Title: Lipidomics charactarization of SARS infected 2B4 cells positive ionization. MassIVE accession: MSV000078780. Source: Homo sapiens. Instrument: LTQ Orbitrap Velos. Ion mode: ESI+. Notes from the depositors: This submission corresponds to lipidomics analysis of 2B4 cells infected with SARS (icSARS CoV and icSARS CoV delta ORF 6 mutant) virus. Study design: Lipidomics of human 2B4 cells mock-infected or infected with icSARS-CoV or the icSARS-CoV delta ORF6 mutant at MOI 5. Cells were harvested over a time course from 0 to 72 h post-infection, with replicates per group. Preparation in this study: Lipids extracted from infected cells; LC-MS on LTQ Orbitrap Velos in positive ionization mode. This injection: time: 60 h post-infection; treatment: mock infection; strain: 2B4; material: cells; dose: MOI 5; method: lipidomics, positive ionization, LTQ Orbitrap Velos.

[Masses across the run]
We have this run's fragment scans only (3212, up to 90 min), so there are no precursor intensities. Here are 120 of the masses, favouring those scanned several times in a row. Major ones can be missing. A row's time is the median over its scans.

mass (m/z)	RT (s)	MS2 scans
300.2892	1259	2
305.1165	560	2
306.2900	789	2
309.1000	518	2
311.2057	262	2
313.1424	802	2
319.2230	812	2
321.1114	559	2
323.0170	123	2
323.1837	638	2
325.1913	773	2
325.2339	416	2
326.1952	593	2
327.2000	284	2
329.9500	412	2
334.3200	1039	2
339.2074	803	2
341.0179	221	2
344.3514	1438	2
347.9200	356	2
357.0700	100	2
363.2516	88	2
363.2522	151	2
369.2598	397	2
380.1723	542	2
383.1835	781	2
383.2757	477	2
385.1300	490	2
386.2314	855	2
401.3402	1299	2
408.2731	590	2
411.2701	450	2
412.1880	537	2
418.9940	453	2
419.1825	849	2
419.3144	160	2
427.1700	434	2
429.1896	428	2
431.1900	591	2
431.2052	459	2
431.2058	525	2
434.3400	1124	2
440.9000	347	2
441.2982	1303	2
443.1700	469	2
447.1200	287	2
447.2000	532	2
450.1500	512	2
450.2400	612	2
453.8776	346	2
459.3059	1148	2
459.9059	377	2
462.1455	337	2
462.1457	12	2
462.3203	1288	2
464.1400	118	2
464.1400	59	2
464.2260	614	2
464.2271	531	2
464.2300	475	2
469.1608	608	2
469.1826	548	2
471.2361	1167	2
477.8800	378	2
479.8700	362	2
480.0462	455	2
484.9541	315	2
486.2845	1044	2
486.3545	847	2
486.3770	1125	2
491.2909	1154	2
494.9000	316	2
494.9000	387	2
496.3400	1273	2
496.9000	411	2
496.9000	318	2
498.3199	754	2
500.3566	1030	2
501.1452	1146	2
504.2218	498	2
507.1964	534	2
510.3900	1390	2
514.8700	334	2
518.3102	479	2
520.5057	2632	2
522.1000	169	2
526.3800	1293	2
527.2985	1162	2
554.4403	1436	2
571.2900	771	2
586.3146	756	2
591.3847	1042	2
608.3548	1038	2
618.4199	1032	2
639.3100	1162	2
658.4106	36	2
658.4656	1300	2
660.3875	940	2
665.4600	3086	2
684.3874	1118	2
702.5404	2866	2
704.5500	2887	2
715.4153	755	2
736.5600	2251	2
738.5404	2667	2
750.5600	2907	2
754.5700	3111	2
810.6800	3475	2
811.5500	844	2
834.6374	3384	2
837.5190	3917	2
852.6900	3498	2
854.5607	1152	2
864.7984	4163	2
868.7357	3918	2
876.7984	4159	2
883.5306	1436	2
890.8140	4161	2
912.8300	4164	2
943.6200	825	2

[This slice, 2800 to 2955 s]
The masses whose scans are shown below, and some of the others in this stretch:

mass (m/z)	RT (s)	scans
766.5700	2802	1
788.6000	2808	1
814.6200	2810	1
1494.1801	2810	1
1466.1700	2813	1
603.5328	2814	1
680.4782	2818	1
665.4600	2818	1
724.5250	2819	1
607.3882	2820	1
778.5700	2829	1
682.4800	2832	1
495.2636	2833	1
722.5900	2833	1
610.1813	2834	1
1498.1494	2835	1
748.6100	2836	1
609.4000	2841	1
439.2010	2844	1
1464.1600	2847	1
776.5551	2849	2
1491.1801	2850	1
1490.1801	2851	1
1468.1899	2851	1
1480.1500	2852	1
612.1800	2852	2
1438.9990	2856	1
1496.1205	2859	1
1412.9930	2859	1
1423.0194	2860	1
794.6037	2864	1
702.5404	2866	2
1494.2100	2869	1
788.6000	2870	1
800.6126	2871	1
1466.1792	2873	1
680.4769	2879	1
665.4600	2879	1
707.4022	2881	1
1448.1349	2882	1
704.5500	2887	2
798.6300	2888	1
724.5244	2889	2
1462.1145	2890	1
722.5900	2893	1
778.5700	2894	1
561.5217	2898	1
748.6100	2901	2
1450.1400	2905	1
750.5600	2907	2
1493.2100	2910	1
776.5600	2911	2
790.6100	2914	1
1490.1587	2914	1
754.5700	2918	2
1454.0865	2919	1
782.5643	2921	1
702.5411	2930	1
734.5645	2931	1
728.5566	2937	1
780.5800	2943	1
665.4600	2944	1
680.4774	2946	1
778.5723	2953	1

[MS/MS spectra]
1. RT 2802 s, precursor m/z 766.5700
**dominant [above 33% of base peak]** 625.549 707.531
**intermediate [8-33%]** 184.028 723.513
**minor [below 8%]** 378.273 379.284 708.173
Ion formula probably C44H81NO7P+. A better scan would help confirm this. Confidence 0.68.
Annotated peaks:
- 378.273 C19H41NO4P+
- 379.284 C23H39O4+
- 707.531 C42H76O6P+

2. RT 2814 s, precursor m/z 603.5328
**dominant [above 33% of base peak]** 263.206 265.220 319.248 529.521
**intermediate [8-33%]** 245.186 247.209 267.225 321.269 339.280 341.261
Ion formula probably C39H71O4+. A better scan would help confirm this. Much of the strong signal is not assigned to this ion.

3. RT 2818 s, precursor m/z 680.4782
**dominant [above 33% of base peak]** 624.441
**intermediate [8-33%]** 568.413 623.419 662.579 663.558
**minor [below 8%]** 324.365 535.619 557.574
Ion formula probably C42H67NO4P+. This ion alone may not settle the call. Much of the strong signal is not assigned to this ion.

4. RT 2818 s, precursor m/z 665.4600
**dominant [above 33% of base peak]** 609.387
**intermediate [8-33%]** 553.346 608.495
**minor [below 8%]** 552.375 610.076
Ion formula probably C42H64O4P+. What was isolated is the M+2 isotope of that ion.

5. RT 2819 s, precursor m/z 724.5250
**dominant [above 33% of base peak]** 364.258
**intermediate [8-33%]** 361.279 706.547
Ion formula probably C41H75NO7P+. Confidence 0.60.
Annotated peaks:
- 364.258 C18H39NO4P+

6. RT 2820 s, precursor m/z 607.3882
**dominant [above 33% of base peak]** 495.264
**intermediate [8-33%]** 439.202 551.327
Ion C38H56O4P+, likely [M+H]+ of C38H55O4P; structure open. Confidence 0.88. Likely class: Organic phosphoric acids and derivatives.
Chance of each structure for C38H55O4P [M+H]+:
- CC(C)(C)c1ccc(OP(=O)(Oc2ccc(C(C)(C)C)cc2C(C)(C)C)Oc2ccc(C(C)(C)C)cc2C(C)(C)C)cc1 (in silico) (0.16)
- (2-tert-butylphenyl) bis(2,4-ditert-butylphenyl) phosphate, CC(C)(C)c1ccc(OP(=O)(Oc2ccccc2C(C)(C)C)Oc2ccc(C(C)(C)C)cc2C(C)(C)C)c(C(C)(C)C)c1 (0.04)
- none of these (0.80)
Annotated peaks:
- 439.202 C26H32O4P+
- 495.264 C30H40O4P+
- 551.327 C34H48O4P+

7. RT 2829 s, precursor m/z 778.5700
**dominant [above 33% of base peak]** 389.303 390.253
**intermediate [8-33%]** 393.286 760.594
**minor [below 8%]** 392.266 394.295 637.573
Ion formula probably C45H81NO7P+. Confidence 0.88. Likely class: Glycerophospholipids. A better scan would help confirm this.
Annotated peaks:
- 389.303 C25H41O3+
- 394.295 C23H40NO4+

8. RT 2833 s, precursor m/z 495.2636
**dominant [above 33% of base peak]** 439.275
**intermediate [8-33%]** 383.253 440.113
Ion C30H40O4P+, likely [M+H]+ of C30H39O4P; structure open. Confidence 0.90. Likely class: Organic phosphoric acids and derivatives. A better scan would help confirm this.
Chance of each structure for C30H39O4P [M+H]+:
- tris(4-tert-butylphenyl) phosphate, CC(C)(C)c1ccc(OP(=O)(Oc2ccc(C(C)(C)C)cc2)Oc2ccc(C(C)(C)C)cc2)cc1 (0.48)
- Tris(tert-butylphenyl) phosphate, CC(C)(C)c1ccccc1OP(=O)(Oc1ccccc1C(C)(C)C)Oc1ccccc1C(C)(C)C (0.08)
- tris[4-(2-methylpropyl)phenyl] phosphate, CC(C)Cc1ccc(OP(=O)(Oc2ccc(CC(C)C)cc2)Oc2ccc(CC(C)C)cc2)cc1 (0.05)
- none of these (0.39)

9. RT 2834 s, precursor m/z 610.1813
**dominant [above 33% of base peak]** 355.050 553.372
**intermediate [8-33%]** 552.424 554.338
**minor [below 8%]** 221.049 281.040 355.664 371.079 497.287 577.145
Reads as siloxane background ion. A better scan would help confirm this. Confidence 0.93.

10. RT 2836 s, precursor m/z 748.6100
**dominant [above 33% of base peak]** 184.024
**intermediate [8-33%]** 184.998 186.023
Tentative formulas, best first: C42H87NO7P+ 0.22.

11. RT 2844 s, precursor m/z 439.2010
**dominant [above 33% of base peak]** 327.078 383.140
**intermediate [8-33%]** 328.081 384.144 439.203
Ion C26H32O4P+, likely [M+H]+ of C26H31O4P; structure open. Confidence 0.78.
Annotated peaks:
- 327.078 C18H16O4P+
- 383.140 C22H24O4P+
- 439.203 C26H32O4P+ precursor

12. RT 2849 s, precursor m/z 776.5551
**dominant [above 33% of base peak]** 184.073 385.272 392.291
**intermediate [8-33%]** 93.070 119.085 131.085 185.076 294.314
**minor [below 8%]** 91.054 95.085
Ion formula C45H79NO7P+; adduct and structure open. Confidence 1.00. Likely class: Glycerophospholipids.
Annotated peaks:
- 91.054 C7H7+
- 93.070 C7H9+
- 95.085 C7H11+
- 119.085 C9H11+
- 131.085 C10H11+
- 184.073 C5H15NO4P+
- 294.314 C20H40N+

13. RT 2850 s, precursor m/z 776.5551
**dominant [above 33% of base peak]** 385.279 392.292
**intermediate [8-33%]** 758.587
Ion formula C45H79NO7P+; adduct and structure open. Confidence 1.00. Likely class: Glycerophospholipids.

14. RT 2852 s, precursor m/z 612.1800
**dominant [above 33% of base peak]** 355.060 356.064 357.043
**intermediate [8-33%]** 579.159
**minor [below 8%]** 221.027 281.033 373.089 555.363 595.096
Reads as siloxane background ion. A better scan would help confirm this. Confidence 0.93.

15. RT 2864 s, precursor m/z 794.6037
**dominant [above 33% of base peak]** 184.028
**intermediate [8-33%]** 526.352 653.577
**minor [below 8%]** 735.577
Ion formula probably C46H85NO7P+. Confidence 0.71.

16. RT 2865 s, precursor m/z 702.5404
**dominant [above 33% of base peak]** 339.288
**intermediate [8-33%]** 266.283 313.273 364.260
Ion C39H77NO7P+, likely [M+H]+ of C39H76NO7P; structure open. Confidence 0.98. Likely class: Glycerophospholipids.
Annotated peaks:
- 266.283 C18H36N+
- 313.273 C19H37O3+
- 339.288 C21H39O3+

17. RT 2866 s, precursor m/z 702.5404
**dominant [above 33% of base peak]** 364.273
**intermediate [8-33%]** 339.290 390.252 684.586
Ion formula probably C39H77NO7P+. Confidence 0.87. Likely class: Glycerophospholipids.
Annotated peaks:
- 339.290 C21H39O3+

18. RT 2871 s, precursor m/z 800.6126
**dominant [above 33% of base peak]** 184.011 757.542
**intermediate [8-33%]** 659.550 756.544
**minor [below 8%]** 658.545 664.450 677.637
Tentatively the lipid PE 40:2 (C45H86NO8P, [M+H]+). Confidence 0.68.
Annotated peaks:
- 756.544 C42H79NO8P+

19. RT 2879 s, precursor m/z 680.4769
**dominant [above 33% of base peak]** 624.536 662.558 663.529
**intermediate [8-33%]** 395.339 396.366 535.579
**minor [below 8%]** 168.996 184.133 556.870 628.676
Ion formula probably C42H67NO4P+. This ion alone may not settle the call. Much of the strong signal is not assigned to this ion.

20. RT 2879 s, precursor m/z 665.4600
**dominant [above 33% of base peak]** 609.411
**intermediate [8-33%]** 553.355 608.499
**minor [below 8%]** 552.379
Tentatively Tris(2,4-di-tert-butylphenyl)phosphate, CC(C)(C)c1ccc(OP(=O)(Oc2ccc(C(C)(C)C)cc2C(C)(C)C)Oc2ccc(C(C)(C)C)cc2C(C)(C)C)c(C(C)(C)C)c1 (C42H63O4P, [M+H]+). What was isolated is the M+2 isotope of that ion. Confidence 0.54.

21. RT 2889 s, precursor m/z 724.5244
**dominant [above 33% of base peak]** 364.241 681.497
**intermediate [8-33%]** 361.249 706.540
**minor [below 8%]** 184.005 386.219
Ion C41H75NO7P+, likely [M+H]+ of C41H74NO7P; structure open. Confidence 0.80. Likely class: Glycerophospholipids. A better scan would help confirm this.

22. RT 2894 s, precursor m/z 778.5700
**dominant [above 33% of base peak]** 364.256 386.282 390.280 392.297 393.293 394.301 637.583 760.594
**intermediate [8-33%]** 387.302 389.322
Tentatively the lipid PE 40:4 (C45H82NO8P, [M+H-H2O]+). A better scan would help confirm this. Confidence 0.60.
Annotated peaks:
- 364.256 C18H39NO4P+

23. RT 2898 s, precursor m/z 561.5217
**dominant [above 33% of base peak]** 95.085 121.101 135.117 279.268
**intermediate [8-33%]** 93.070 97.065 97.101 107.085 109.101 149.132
Ion C37H69O3+, likely [M+H]+ of C37H68O3; structure open. Confidence 0.81.
Annotated peaks:
- 93.070 C7H9+
- 95.085 C7H11+
- 97.065 C6H9O+
- 97.101 C7H13+
- 107.085 C8H11+
- 109.101 C8H13+
- 121.101 C9H13+
- 135.117 C10H15+
- 149.132 C11H17+
- 279.268 C19H35O+

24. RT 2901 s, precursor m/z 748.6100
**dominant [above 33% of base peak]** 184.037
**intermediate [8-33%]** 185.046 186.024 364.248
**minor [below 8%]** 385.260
Tentative formulas, best first: C42H87NO7P+ 0.18.

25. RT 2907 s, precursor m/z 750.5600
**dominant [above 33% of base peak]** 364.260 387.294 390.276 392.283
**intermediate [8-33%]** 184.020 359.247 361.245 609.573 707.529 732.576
Tentative formulas, best first: C40H81NO9P+ 0.35.

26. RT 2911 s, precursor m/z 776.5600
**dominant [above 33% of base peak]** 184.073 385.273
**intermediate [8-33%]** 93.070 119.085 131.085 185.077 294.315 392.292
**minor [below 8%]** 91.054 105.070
Ion formula C45H79NO7P+; adduct and structure open. Confidence 1.00. Likely class: Glycerophospholipids.
Annotated peaks:
- 91.054 C7H7+
- 93.070 C7H9+
- 105.070 C8H9+
- 119.085 C9H11+
- 131.085 C10H11+
- 184.073 C5H15NO4P+
- 294.315 C20H40N+

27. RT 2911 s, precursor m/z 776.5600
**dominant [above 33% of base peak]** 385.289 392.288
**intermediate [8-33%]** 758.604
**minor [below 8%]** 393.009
Ion formula probably C45H79NO7P+. A better scan would help confirm this. Confidence 0.73.
Annotated peaks:
- 392.288 C20H43NO4P+

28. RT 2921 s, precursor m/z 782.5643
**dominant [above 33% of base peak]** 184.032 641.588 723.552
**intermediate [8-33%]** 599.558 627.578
Likely the lipid PC 36:4 (C44H80NO8P, [M+H]+). Confidence 0.79.
Annotated peaks:
- 641.588 C43H77O3+

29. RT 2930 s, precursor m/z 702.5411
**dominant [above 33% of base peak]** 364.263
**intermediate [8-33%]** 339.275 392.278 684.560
Ion formula probably C39H77NO7P+. A better scan would help confirm this. Confidence 0.84.

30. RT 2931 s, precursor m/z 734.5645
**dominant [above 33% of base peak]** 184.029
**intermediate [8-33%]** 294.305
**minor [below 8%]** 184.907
Ion formula probably C40H81NO8P+. Confidence 0.63.

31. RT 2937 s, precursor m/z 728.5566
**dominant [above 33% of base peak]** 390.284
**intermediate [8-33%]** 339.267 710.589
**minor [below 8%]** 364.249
Ion formula probably C41H79NO7P+. A better scan would help confirm this.

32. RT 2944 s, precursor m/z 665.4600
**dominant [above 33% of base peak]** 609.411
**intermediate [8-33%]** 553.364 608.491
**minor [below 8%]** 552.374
Tentatively Tris(2,4-di-tert-butylphenyl)phosphate, CC(C)(C)c1ccc(OP(=O)(Oc2ccc(C(C)(C)C)cc2C(C)(C)C)Oc2ccc(C(C)(C)C)cc2C(C)(C)C)c(C(C)(C)C)c1 (C42H63O4P, [M+H]+). What was isolated is the M+2 isotope of that ion. Confidence 0.54.

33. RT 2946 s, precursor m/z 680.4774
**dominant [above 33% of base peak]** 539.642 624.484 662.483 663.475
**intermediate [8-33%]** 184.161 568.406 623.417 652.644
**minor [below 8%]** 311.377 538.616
Ion formula probably C42H67NO4P+. This ion alone may not settle the call.

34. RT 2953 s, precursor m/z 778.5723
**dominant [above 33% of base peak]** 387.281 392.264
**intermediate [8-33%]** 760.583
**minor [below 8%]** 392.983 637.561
Ion formula probably C45H81NO7P+.

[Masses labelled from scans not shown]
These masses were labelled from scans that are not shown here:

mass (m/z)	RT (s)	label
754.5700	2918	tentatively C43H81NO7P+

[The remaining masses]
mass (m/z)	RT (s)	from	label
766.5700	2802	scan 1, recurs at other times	tentatively C44H81NO7P+ (perhaps background, or a peak's tail)
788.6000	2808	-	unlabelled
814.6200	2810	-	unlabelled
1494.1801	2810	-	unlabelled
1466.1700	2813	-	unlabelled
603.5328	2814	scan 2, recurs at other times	tentatively C39H71O4+ (the spectrum may be mixed) (perhaps background, or a peak's tail)
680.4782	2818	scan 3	tentatively C42H67NO4P+ (the spectrum may be mixed)
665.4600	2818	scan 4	perhaps an isotope peak of C42H64O4P+
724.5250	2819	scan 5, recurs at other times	tentatively C41H75NO7P+ (perhaps background, or a peak's tail)
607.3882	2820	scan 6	probably C38H55O4P [M+H]+
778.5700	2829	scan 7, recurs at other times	tentatively C45H81NO7P+ (perhaps background, or a peak's tail)
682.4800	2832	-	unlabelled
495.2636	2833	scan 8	probably C30H39O4P [M+H]+
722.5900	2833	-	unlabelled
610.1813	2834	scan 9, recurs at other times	probably a siloxane background ion (perhaps background, or a peak's tail)
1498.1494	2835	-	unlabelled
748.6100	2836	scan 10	unlabelled
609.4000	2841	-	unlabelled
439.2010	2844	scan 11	probably C26H31O4P [M+H]+
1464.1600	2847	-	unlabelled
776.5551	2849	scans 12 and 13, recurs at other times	C45H79NO7P+ (perhaps background, or a peak's tail)
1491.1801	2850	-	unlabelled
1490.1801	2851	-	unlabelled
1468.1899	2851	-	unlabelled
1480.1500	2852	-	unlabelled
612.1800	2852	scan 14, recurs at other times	probably a siloxane background ion (perhaps background, or a peak's tail)
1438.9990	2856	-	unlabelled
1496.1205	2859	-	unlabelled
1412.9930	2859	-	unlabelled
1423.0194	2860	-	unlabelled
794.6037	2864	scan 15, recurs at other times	tentatively C46H85NO7P+ (perhaps background, or a peak's tail)
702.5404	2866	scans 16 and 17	probably C39H76NO7P [M+H]+
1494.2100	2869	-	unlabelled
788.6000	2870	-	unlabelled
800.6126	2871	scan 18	tentatively PE 40:2, C45H86NO8P [M+H]+
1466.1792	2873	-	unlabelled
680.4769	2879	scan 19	tentatively C42H67NO4P+ (the spectrum may be mixed)
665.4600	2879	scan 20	perhaps an isotope peak of C42H64O4P+
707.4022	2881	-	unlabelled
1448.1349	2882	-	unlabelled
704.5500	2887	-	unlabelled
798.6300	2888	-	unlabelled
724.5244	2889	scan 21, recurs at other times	probably C41H74NO7P [M+H]+ (perhaps background, or a peak's tail)
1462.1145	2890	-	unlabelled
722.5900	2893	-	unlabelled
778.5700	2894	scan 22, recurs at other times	tentatively PE 40:4, C45H82NO8P [M+H-H2O]+ (perhaps background, or a peak's tail)
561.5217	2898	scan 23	probably C37H68O3 [M+H]+
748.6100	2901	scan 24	unlabelled
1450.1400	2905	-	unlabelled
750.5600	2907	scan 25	unlabelled
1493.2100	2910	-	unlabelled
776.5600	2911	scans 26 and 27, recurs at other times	C45H79NO7P+ (perhaps background, or a peak's tail)
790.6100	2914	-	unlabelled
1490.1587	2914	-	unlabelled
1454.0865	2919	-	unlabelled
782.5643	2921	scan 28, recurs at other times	likely PC 36:4, C44H80NO8P [M+H]+ (perhaps background, or a peak's tail)
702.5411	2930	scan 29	tentatively C39H77NO7P+
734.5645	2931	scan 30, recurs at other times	tentatively C40H81NO8P+ (perhaps background, or a peak's tail)
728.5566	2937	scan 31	tentatively C41H79NO7P+
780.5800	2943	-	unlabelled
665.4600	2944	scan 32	perhaps an isotope peak of C42H64O4P+
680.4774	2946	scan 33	tentatively C42H67NO4P+
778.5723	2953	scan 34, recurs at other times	tentatively C45H81NO7P+ (perhaps background, or a peak's tail)